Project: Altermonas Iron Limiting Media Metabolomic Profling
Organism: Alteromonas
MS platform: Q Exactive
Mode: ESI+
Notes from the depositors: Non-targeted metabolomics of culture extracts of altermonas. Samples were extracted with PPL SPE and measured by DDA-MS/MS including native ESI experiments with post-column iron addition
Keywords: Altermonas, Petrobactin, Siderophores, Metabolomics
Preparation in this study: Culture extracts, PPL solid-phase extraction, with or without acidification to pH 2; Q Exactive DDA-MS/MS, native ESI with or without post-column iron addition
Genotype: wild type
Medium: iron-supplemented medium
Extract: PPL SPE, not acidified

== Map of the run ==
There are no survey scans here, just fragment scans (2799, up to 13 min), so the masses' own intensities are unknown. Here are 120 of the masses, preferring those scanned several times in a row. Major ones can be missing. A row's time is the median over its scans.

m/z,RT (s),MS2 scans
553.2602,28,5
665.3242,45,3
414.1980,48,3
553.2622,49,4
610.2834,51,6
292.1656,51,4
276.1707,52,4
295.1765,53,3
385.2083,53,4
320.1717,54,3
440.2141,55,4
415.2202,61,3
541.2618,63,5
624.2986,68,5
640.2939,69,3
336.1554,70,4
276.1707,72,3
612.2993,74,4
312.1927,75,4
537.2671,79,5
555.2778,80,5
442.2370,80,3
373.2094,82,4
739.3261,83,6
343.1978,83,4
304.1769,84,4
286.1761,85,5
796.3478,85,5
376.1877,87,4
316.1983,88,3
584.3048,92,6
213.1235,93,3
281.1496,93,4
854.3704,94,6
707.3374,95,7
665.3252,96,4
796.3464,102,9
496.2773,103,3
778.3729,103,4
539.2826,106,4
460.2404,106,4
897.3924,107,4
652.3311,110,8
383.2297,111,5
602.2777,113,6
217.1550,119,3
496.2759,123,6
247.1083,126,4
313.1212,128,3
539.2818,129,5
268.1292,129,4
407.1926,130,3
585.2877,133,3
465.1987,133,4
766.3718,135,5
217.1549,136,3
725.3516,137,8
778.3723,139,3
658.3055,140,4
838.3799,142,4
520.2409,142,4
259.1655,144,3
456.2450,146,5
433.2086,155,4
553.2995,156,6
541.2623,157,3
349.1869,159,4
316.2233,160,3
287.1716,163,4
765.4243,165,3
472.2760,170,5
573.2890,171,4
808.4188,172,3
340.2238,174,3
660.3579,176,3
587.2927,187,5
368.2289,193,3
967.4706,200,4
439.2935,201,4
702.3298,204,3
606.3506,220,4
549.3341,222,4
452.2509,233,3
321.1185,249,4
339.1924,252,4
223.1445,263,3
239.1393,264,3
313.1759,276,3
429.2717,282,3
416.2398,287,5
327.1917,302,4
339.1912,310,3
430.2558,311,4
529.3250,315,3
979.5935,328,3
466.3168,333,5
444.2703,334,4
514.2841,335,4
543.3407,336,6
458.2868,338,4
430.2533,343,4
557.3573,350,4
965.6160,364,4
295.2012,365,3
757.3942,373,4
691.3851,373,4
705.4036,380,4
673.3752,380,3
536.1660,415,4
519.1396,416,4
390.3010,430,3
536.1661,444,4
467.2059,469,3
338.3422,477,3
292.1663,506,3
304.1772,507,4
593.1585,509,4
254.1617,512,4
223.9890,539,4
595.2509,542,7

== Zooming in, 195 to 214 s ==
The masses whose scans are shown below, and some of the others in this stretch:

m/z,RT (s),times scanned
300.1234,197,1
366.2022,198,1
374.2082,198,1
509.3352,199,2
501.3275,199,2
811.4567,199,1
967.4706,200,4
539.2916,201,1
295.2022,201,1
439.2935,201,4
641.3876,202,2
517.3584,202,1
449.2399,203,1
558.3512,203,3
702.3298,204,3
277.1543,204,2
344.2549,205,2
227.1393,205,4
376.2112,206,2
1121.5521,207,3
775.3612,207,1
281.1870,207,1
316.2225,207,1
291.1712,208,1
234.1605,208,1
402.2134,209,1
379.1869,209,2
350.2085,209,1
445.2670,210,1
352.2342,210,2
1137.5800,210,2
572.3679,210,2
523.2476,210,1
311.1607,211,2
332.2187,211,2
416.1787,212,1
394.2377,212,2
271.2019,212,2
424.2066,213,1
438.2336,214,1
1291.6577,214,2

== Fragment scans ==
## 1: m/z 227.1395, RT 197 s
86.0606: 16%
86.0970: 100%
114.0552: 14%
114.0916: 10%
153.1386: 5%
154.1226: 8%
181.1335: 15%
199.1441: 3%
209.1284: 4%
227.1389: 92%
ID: Ion C11H19N2O3+, likely [M+H]+ of C11H18N2O3; structure open. Likely class: Carboxylic acids and derivatives.
Structure candidates for C11H18N2O3 [M+H]+, most likely first: CC(C)CC1NC(=O)C2C(O)CCN2C1=O 0.27 | cyclo(L-Leu-L-4-Hyp), CC(C)CC1NC(=O)C2CC(O)CN2C1=O 0.12 | cyclo(2-Hydroxy-Pro-Leu), CC(C)CC1NC(=O)C2(O)CCCN2C1=O 0.09 | CCC(C)C1NC(=O)C2C(O)CCN2C1=O 0.06 | CC(C)CC1N=C(O)C2CCC(O)N2C1=O 0.06 | none of these 0.40
Peak formulas, by exact mass: 227.1389 C11H19N2O3+ (precursor) | 209.1284 C11H17N2O2+ | 181.1335 C10H17N2O+ | 154.1226 C9H16NO+ | 153.1386 C9H17N2+ | 114.0916 C6H12NO+ | 114.0552 C5H8NO2+ | 86.0970 C5H12N+ | 86.0606 C4H8NO+

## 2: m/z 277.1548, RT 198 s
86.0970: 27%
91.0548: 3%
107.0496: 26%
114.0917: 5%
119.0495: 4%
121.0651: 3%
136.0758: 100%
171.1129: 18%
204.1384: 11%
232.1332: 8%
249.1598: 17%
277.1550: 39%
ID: [M+H]+ of Cyclo(Tyr-Leu) (C15H20N2O3); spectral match. CC(C)CC1NC(=O)C(Cc2ccc(O)cc2)NC1=O No standard was run, so an isomer is possible.
Peak formulas, by exact mass: 277.1550 C15H21N2O3+ (precursor) | 249.1598 C14H21N2O2+ | 232.1332 C14H18NO2+ | 204.1384 C13H18NO+ | 171.1129 C8H15N2O2+ | 136.0758 C8H10NO+ | 121.0651 C8H9O+ | 119.0495 C8H7O+ | 114.0917 C6H12NO+ | 107.0496 C7H7O+ | 91.0548 C7H7+ | 86.0970 C5H12N+

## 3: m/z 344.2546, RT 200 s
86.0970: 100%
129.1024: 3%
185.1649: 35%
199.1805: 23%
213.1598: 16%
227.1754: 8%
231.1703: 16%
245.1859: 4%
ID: [M+H]+ of C17H33N3O4; a weak lead is Val-Leu-Ile, CCC(C)C(NC(=O)C(CC(C)C)NC(=O)C(N)C(C)C)C(=O)O or something close to it. Likely class: Polypeptides.
Peak formulas, by exact mass: 245.1859 C12H25N2O3+ | 231.1703 C11H23N2O3+ | 227.1754 C12H23N2O2+ | 213.1598 C11H21N2O2+ | 199.1805 C11H23N2O+ | 185.1649 C10H21N2O+ | 86.0970 C5H12N+

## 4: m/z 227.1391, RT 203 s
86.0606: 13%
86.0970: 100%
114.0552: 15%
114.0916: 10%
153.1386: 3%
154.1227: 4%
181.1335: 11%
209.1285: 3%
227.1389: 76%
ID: Ion C11H19N2O3+, likely [M+H]+ of C11H18N2O3; structure open. Likely class: Carboxylic acids and derivatives.
Structure candidates for C11H18N2O3 [M+H]+, most likely first: cyclo(L-Leu-L-4-Hyp), CC(C)CC1NC(=O)C2CC(O)CN2C1=O 0.15 | CC(C)CC1NC(=O)C2C(O)CCN2C1=O 0.11 | CCC(C)C1NC(=O)C2CC(O)CN2C1=O 0.06 | CCC(C)C1NC(=O)C2C(O)CCN2C1=O 0.04 | CC(C)CC1N=C(O)C2CCC(O)N2C1=O 0.03 | none of these 0.61
Peak formulas, by exact mass: 227.1389 C11H19N2O3+ (precursor) | 181.1335 C10H17N2O+ | 154.1227 C9H16NO+ | 114.0916 C6H12NO+ | 114.0552 C5H8NO2+ | 86.0970 C5H12N+ | 86.0606 C4H8NO+

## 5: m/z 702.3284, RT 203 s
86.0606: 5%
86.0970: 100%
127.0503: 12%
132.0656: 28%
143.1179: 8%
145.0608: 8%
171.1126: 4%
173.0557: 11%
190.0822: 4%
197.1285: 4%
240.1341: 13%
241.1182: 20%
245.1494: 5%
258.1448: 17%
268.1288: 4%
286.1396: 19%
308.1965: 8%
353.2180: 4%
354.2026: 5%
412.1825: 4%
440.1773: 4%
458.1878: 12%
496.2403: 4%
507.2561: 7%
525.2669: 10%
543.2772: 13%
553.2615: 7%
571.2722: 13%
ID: Ion C29H48N7O13+, likely [M+H]+ of C29H47N7O13; structure open. Likely class: Carboxylic acids and derivatives.
Peak formulas, by exact mass: 308.1965 C16H26N3O3+ | 286.1396 C12H20N3O5+ | 258.1448 C11H20N3O4+ | 245.1494 C11H21N2O4+ | 241.1182 C11H17N2O4+ | 240.1341 C11H18N3O3+ | 197.1285 C10H17N2O2+ | 190.0822 C6H12N3O4+ | 173.0557 C6H9N2O4+ | 145.0608 C5H9N2O3+ | 143.1179 C7H15N2O+ | 132.0656 C5H10NO3+ | 127.0503 C5H7N2O2+ | 86.0970 C5H12N+ | 86.0606 C4H8NO+

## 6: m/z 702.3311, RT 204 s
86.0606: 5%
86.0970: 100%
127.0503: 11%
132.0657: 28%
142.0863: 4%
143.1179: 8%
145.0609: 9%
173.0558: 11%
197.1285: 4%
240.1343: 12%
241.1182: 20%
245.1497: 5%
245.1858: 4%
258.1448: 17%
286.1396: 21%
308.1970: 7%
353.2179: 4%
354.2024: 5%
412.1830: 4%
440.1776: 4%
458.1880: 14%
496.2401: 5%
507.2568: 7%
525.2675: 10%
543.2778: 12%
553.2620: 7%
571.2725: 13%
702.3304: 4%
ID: Ion C29H48N7O13+, likely [M+H]+ of C29H47N7O13; structure open. Likely class: Carboxylic acids and derivatives.
Peak formulas, by exact mass: 702.3304 C29H48N7O13+ (precursor) | 308.1970 C16H26N3O3+ | 286.1396 C12H20N3O5+ | 258.1448 C11H20N3O4+ | 241.1182 C11H17N2O4+ | 240.1343 C11H18N3O3+ | 197.1285 C10H17N2O2+ | 173.0558 C6H9N2O4+ | 145.0609 C5H9N2O3+ | 143.1179 C7H15N2O+ | 132.0657 C5H10NO3+ | 127.0503 C5H7N2O2+ | 86.0970 C5H12N+ | 86.0606 C4H8NO+

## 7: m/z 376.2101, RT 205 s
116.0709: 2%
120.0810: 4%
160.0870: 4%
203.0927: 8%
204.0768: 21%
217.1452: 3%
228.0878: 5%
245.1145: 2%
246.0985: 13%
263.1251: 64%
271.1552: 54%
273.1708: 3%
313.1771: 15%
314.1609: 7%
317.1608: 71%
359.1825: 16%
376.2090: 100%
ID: Ranked ion formulas (unconfirmed): C16H30N3O7+, score 0.59; C17H26N7O3+, score 0.14. If C16H30N3O7+: assigned ions: 359.1825 C16H27N2O7+, 317.1608 C15H25O7+, 314.1609 C15H24NO6+, 313.1771 C15H25N2O5+, 273.1708 C14H25O5+, 271.1552 C14H23O5+, 263.1251 C10H19N2O6+, 246.0985 C10H16NO6+, 228.0878 C10H14NO5+, 204.0768 C10H10N3O2+, 203.0927 C9H15O5+, 160.0870 C9H10N3+, 120.0810 C8H10N+. Neutral losses: NH3 to 359.1825.

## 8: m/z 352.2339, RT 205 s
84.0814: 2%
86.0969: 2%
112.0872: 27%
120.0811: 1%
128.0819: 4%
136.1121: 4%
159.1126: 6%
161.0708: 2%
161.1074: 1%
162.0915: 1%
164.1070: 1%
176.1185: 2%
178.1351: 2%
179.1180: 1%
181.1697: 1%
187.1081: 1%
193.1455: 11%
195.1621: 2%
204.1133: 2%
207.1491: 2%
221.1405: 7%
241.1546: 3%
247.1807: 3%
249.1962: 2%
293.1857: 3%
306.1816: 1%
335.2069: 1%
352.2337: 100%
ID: Ion formula C17H30N5O3+; adduct and structure open. Likely class: Carboxylic acids and derivatives.
Peak formulas, by exact mass: 352.2337 C17H30N5O3+ (precursor) | 335.2069 C17H27N4O3+ | 306.1816 C16H24N3O3+ | 293.1857 C16H25N2O3+ | 249.1962 C15H25N2O+ | 247.1807 C15H23N2O+ | 241.1546 C12H21N2O3+ | 207.1491 C12H19N2O+ | 204.1133 C11H14N3O+ | 193.1455 C10H17N4+ | 187.1081 C8H15N2O3+ | 179.1180 C10H15N2O+ | 176.1185 C10H14N3+ | 164.1070 C10H14NO+ | 162.0915 C10H12NO+ | 161.1074 C10H13N2+ | 161.0708 C9H9N2O+ | 159.1126 C7H15N2O2+ | 136.1121 C9H14N+ | 128.0819 C5H10N3O+ | 120.0811 C8H10N+ | 112.0872 C5H10N3+ | 86.0969 C5H12N+ | 84.0814 C5H10N+

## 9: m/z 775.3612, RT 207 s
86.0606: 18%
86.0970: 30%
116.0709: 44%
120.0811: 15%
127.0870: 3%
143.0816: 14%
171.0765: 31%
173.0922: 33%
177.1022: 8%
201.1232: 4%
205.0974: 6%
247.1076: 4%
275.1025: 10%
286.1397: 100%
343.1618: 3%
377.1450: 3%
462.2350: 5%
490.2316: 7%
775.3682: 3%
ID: Low-mass fragments fit 173.0922 C7H13N2O3+, 171.0765 C7H11N2O3+, 143.0816 C6H11N2O2+, 120.0811 C8H10N+, 116.0709 C5H10NO2+, 86.0970 C5H12N+, 86.0606 C4H8NO+.

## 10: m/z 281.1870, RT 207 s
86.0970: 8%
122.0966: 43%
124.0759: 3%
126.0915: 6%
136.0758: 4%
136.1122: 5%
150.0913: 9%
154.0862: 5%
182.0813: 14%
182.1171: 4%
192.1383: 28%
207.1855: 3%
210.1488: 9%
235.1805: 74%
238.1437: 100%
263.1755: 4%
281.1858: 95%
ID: Ion C15H25N2O3+, likely [M+H]+ of C15H24N2O3; structure open.
Peak formulas, by exact mass: 281.1858 C15H25N2O3+ (precursor) | 263.1755 C15H23N2O2+ | 238.1437 C13H20NO3+ | 235.1805 C14H23N2O+ | 210.1488 C12H20NO2+ | 192.1383 C12H18NO+ | 182.1171 C10H16NO2+ | 182.0813 C9H12NO3+ | 154.0862 C8H12NO2+ | 150.0913 C9H12NO+ | 136.1122 C9H14N+ | 136.0758 C8H10NO+ | 126.0915 C7H12NO+ | 122.0966 C8H12N+ | 86.0970 C5H12N+

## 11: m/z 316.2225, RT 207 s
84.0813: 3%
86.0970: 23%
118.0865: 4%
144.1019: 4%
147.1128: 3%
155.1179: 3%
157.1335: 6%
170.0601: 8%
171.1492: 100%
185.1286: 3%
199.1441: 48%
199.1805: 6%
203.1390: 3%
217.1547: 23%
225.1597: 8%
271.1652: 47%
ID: [M+H]+ of C15H29N3O4; a weak lead is CC(C)C(N)C(=O)NC(C(=O)NC(C(=O)O)C(C)C)C(C)C or something close to it.
Structure candidates for C15H29N3O4 [M+H]+, most likely first: CC(C)C(N)C(=O)NC(C(=O)NC(C(=O)O)C(C)C)C(C)C 0.42 | none of these 0.58
Peak formulas, by exact mass: 271.1652 C13H23N2O4+ | 225.1597 C12H21N2O2+ | 217.1547 C10H21N2O3+ | 199.1805 C11H23N2O+ | 199.1441 C10H19N2O2+ | 171.1492 C9H19N2O+ | 170.0601 C11H8NO+ | 157.1335 C8H17N2O+ | 144.1019 C7H14NO2+ | 118.0865 C5H12NO2+ | 86.0970 C5H12N+

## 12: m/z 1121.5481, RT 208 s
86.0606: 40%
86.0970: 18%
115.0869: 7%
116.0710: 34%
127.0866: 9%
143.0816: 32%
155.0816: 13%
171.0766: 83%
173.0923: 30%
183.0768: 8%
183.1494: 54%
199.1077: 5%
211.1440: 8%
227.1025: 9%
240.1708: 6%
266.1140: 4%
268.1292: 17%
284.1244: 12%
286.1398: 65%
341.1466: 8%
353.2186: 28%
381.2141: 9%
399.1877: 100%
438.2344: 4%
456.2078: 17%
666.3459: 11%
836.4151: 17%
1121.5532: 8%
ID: Low-mass fragments fit 173.0923 C7H13N2O3+, 171.0766 C7H11N2O3+, 143.0816 C6H11N2O2+, 116.0710 C5H10NO2+, 115.0869 C5H11N2O+, 86.0970 C5H12N+, 86.0606 C4H8NO+.

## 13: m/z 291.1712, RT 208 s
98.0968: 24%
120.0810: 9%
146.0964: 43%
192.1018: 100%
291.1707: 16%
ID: Ion C16H23N2O3+, likely [M+H]+ of C16H22N2O3; structure open.
Peak formulas, by exact mass: 291.1707 C16H23N2O3+ (precursor) | 192.1018 C11H14NO2+ | 146.0964 C10H12N+ | 120.0810 C8H10N+ | 98.0968 C6H12N+

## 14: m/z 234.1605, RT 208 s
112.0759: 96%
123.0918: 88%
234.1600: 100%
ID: Ion C13H20N3O+, likely [M+H]+ of C13H19N3O; structure open.
Peak formulas, by exact mass: 234.1600 C13H20N3O+ (precursor) | 123.0918 C7H11N2+ | 112.0759 C6H10NO+

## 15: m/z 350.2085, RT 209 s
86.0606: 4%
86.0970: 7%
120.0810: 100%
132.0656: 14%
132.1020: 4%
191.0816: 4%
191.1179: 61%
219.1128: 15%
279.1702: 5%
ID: Ion C18H28N3O4+, likely [M+H]+ of C18H27N3O4; structure open.
Structure candidates for C18H27N3O4 [M+H]+, most likely first: Ala-Phe-Leu, CC(C)CC(NC(=O)C(Cc1ccccc1)NC(=O)C(C)N)C(=O)O 0.16 | Ala-Phe-Ile, CCC(C)C(NC(=O)C(Cc1ccccc1)NC(=O)C(C)N)C(=O)O 0.12 | none of these 0.72
Peak formulas, by exact mass: 279.1702 C15H23N2O3+ | 219.1128 C12H15N2O2+ | 191.1179 C11H15N2O+ | 132.0656 C5H10NO3+ | 120.0810 C8H10N+ | 86.0970 C5H12N+

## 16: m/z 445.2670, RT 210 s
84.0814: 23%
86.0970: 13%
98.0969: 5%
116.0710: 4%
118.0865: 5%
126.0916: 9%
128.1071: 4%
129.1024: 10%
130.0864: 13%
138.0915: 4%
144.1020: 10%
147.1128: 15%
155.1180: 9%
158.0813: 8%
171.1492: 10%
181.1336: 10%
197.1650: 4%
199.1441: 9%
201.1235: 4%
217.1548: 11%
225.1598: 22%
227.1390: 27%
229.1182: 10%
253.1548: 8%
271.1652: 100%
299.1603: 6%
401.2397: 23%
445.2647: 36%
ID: Best ion formula, uncertain: C20H37N4O7+. Another ion of the same compound would help confirm this.
Peak formulas, by exact mass: 445.2647 C20H37N4O7+ (precursor) | 401.2397 C18H33N4O6+ | 299.1603 C14H23N2O5+ | 271.1652 C13H23N2O4+ | 253.1548 C13H21N2O3+ | 229.1182 C10H17N2O4+ | 227.1390 C11H19N2O3+ | 225.1598 C12H21N2O2+ | 217.1548 C10H21N2O3+ | 201.1235 C9H17N2O3+ | 199.1441 C10H19N2O2+ | 197.1650 C11H21N2O+ | 181.1336 C10H17N2O+ | 171.1492 C9H19N2O+ | 158.0813 C7H12NO3+ | 155.1180 C8H15N2O+ | 147.1128 C6H15N2O2+ | 144.1020 C7H14NO2+ | 130.0864 C6H12NO2+ | 129.1024 C6H13N2O+ | 126.0916 C7H12NO+ | 118.0865 C5H12NO2+ | 98.0969 C6H12N+ | 86.0970 C5H12N+ | 84.0814 C5H10N+

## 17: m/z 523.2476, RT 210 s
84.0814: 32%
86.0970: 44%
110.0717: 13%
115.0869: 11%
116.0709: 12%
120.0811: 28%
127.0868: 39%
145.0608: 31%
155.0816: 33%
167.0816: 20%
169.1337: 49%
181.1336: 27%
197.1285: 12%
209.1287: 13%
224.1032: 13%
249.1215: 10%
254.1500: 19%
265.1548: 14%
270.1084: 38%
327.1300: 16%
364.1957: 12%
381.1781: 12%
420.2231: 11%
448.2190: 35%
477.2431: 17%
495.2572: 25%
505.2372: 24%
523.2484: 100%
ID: Ranked ion formulas (unconfirmed): C26H39N2O7S+, score 0.59; C22H39N2O12+, score 0.33. If right, neutral C26H38N2O7S, [M+H]+. If C26H39N2O7S+: assigned ions: 505.2372 C26H37N2O6S+, 477.2431 C25H37N2O5S+, 420.2231 C23H34NO4S+, 364.1957 C20H30NO3S+, 265.1548 C14H21N2O3+, 209.1287 C11H17N2O2+, 197.1285 C10H17N2O2+, 181.1336 C10H17N2O+, 169.1337 C9H17N2O+, 167.0816 C8H11N2O2+, 155.0816 C7H11N2O2+, 145.0608 C5H9N2O3+, 127.0868 C6H11N2O+, 120.0811 C8H10N+, 116.0709 C5H10NO2+, 115.0869 C5H11N2O+, 86.0970 C5H12N+, 84.0814 C5H10N+. Neutral losses: H2O to 505.2372, CH2O2 to 477.2431.

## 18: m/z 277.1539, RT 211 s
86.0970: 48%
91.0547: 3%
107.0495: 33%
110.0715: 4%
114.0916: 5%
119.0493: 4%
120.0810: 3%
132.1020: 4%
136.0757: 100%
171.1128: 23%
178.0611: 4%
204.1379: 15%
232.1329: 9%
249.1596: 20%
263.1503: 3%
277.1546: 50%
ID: Cyclo(Tyr-Leu), C15H20N2O3, [M+H]+, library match (level 2). SMILES CC(C)CC1NC(=O)C(Cc2ccc(O)cc2)NC1=O Stereochemistry is not determined.
Peak formulas, by exact mass: 277.1546 C15H21N2O3+ (precursor) | 249.1596 C14H21N2O2+ | 232.1329 C14H18NO2+ | 204.1379 C13H18NO+ | 171.1128 C8H15N2O2+ | 136.0757 C8H10NO+ | 119.0493 C8H7O+ | 114.0916 C6H12NO+ | 107.0495 C7H7O+ | 91.0547 C7H7+ | 86.0970 C5H12N+

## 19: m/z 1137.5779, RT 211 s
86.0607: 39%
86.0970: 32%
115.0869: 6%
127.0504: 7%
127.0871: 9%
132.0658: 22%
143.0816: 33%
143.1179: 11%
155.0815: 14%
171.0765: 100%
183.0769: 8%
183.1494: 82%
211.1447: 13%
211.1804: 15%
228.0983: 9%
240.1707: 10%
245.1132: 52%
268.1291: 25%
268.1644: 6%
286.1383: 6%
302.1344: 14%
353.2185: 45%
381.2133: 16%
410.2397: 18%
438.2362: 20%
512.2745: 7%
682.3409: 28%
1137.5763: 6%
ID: Low-mass fragments fit 171.0765 C7H11N2O3+, 143.0816 C6H11N2O2+, 132.0658 C5H10NO3+, 127.0871 C6H11N2O+, 127.0504 C5H7N2O2+, 115.0869 C5H11N2O+, 86.0970 C5H12N+, 86.0607 C4H8NO+.

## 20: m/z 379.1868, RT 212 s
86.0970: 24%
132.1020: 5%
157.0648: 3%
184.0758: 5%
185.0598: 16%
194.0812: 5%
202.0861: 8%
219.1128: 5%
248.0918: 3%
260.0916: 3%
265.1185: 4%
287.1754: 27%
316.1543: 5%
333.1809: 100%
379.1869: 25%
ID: Ion C19H27N2O6+, likely [M+H]+ of C19H26N2O6; structure open.
Peak formulas, by exact mass: 379.1869 C19H27N2O6+ (precursor) | 333.1809 C18H25N2O4+ | 316.1543 C18H22NO4+ | 287.1754 C17H23N2O2+ | 265.1185 C13H17N2O4+ | 219.1128 C12H15N2O2+ | 202.0861 C12H12NO2+ | 194.0812 C10H12NO3+ | 185.0598 C12H9O2+ | 184.0758 C12H10NO+ | 132.1020 C6H14NO2+ | 86.0970 C5H12N+

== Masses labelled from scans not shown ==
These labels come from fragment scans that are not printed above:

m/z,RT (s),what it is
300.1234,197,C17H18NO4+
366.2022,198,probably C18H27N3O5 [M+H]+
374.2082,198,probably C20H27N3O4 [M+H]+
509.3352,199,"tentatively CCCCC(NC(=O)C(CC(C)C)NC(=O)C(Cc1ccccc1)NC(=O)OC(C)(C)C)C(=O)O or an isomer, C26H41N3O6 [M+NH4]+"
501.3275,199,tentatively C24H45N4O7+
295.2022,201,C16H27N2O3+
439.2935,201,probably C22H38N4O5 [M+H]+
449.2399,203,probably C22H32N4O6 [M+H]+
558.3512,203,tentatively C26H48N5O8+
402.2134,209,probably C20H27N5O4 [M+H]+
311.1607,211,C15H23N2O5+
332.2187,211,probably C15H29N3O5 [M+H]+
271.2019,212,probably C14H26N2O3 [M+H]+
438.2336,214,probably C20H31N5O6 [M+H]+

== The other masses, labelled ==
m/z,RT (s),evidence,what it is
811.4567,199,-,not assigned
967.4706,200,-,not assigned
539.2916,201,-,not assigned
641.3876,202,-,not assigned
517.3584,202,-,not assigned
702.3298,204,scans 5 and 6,probably C29H47N7O13 [M+H]+
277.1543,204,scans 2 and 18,"putatively Cyclo(Tyr-Leu) or an isomer, C15H20N2O3 [M+H]+"
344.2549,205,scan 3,"tentatively Val-Leu-Ile or an isomer, C17H33N3O4 [M+H]+"
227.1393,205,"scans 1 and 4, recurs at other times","probably C11H18N2O3 [M+H]+ (perhaps background, or a peak's tail)"
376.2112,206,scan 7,not assigned
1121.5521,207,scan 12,not assigned
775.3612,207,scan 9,not assigned
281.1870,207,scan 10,probably C15H24N2O3 [M+H]+
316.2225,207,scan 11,"tentatively CC(C)C(N)C(=O)NC(C(=O)NC(C(=O)O)C(C)C)C(C)C or an isomer, C15H29N3O4 [M+H]+"
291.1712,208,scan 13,probably C16H22N2O3 [M+H]+
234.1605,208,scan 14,probably C13H19N3O [M+H]+
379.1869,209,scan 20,probably C19H26N2O6 [M+H]+
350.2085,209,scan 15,probably C18H27N3O4 [M+H]+
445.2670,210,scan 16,tentatively C20H37N4O7+
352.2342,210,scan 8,C17H30N5O3+
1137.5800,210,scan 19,not assigned
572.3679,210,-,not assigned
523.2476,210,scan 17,not assigned
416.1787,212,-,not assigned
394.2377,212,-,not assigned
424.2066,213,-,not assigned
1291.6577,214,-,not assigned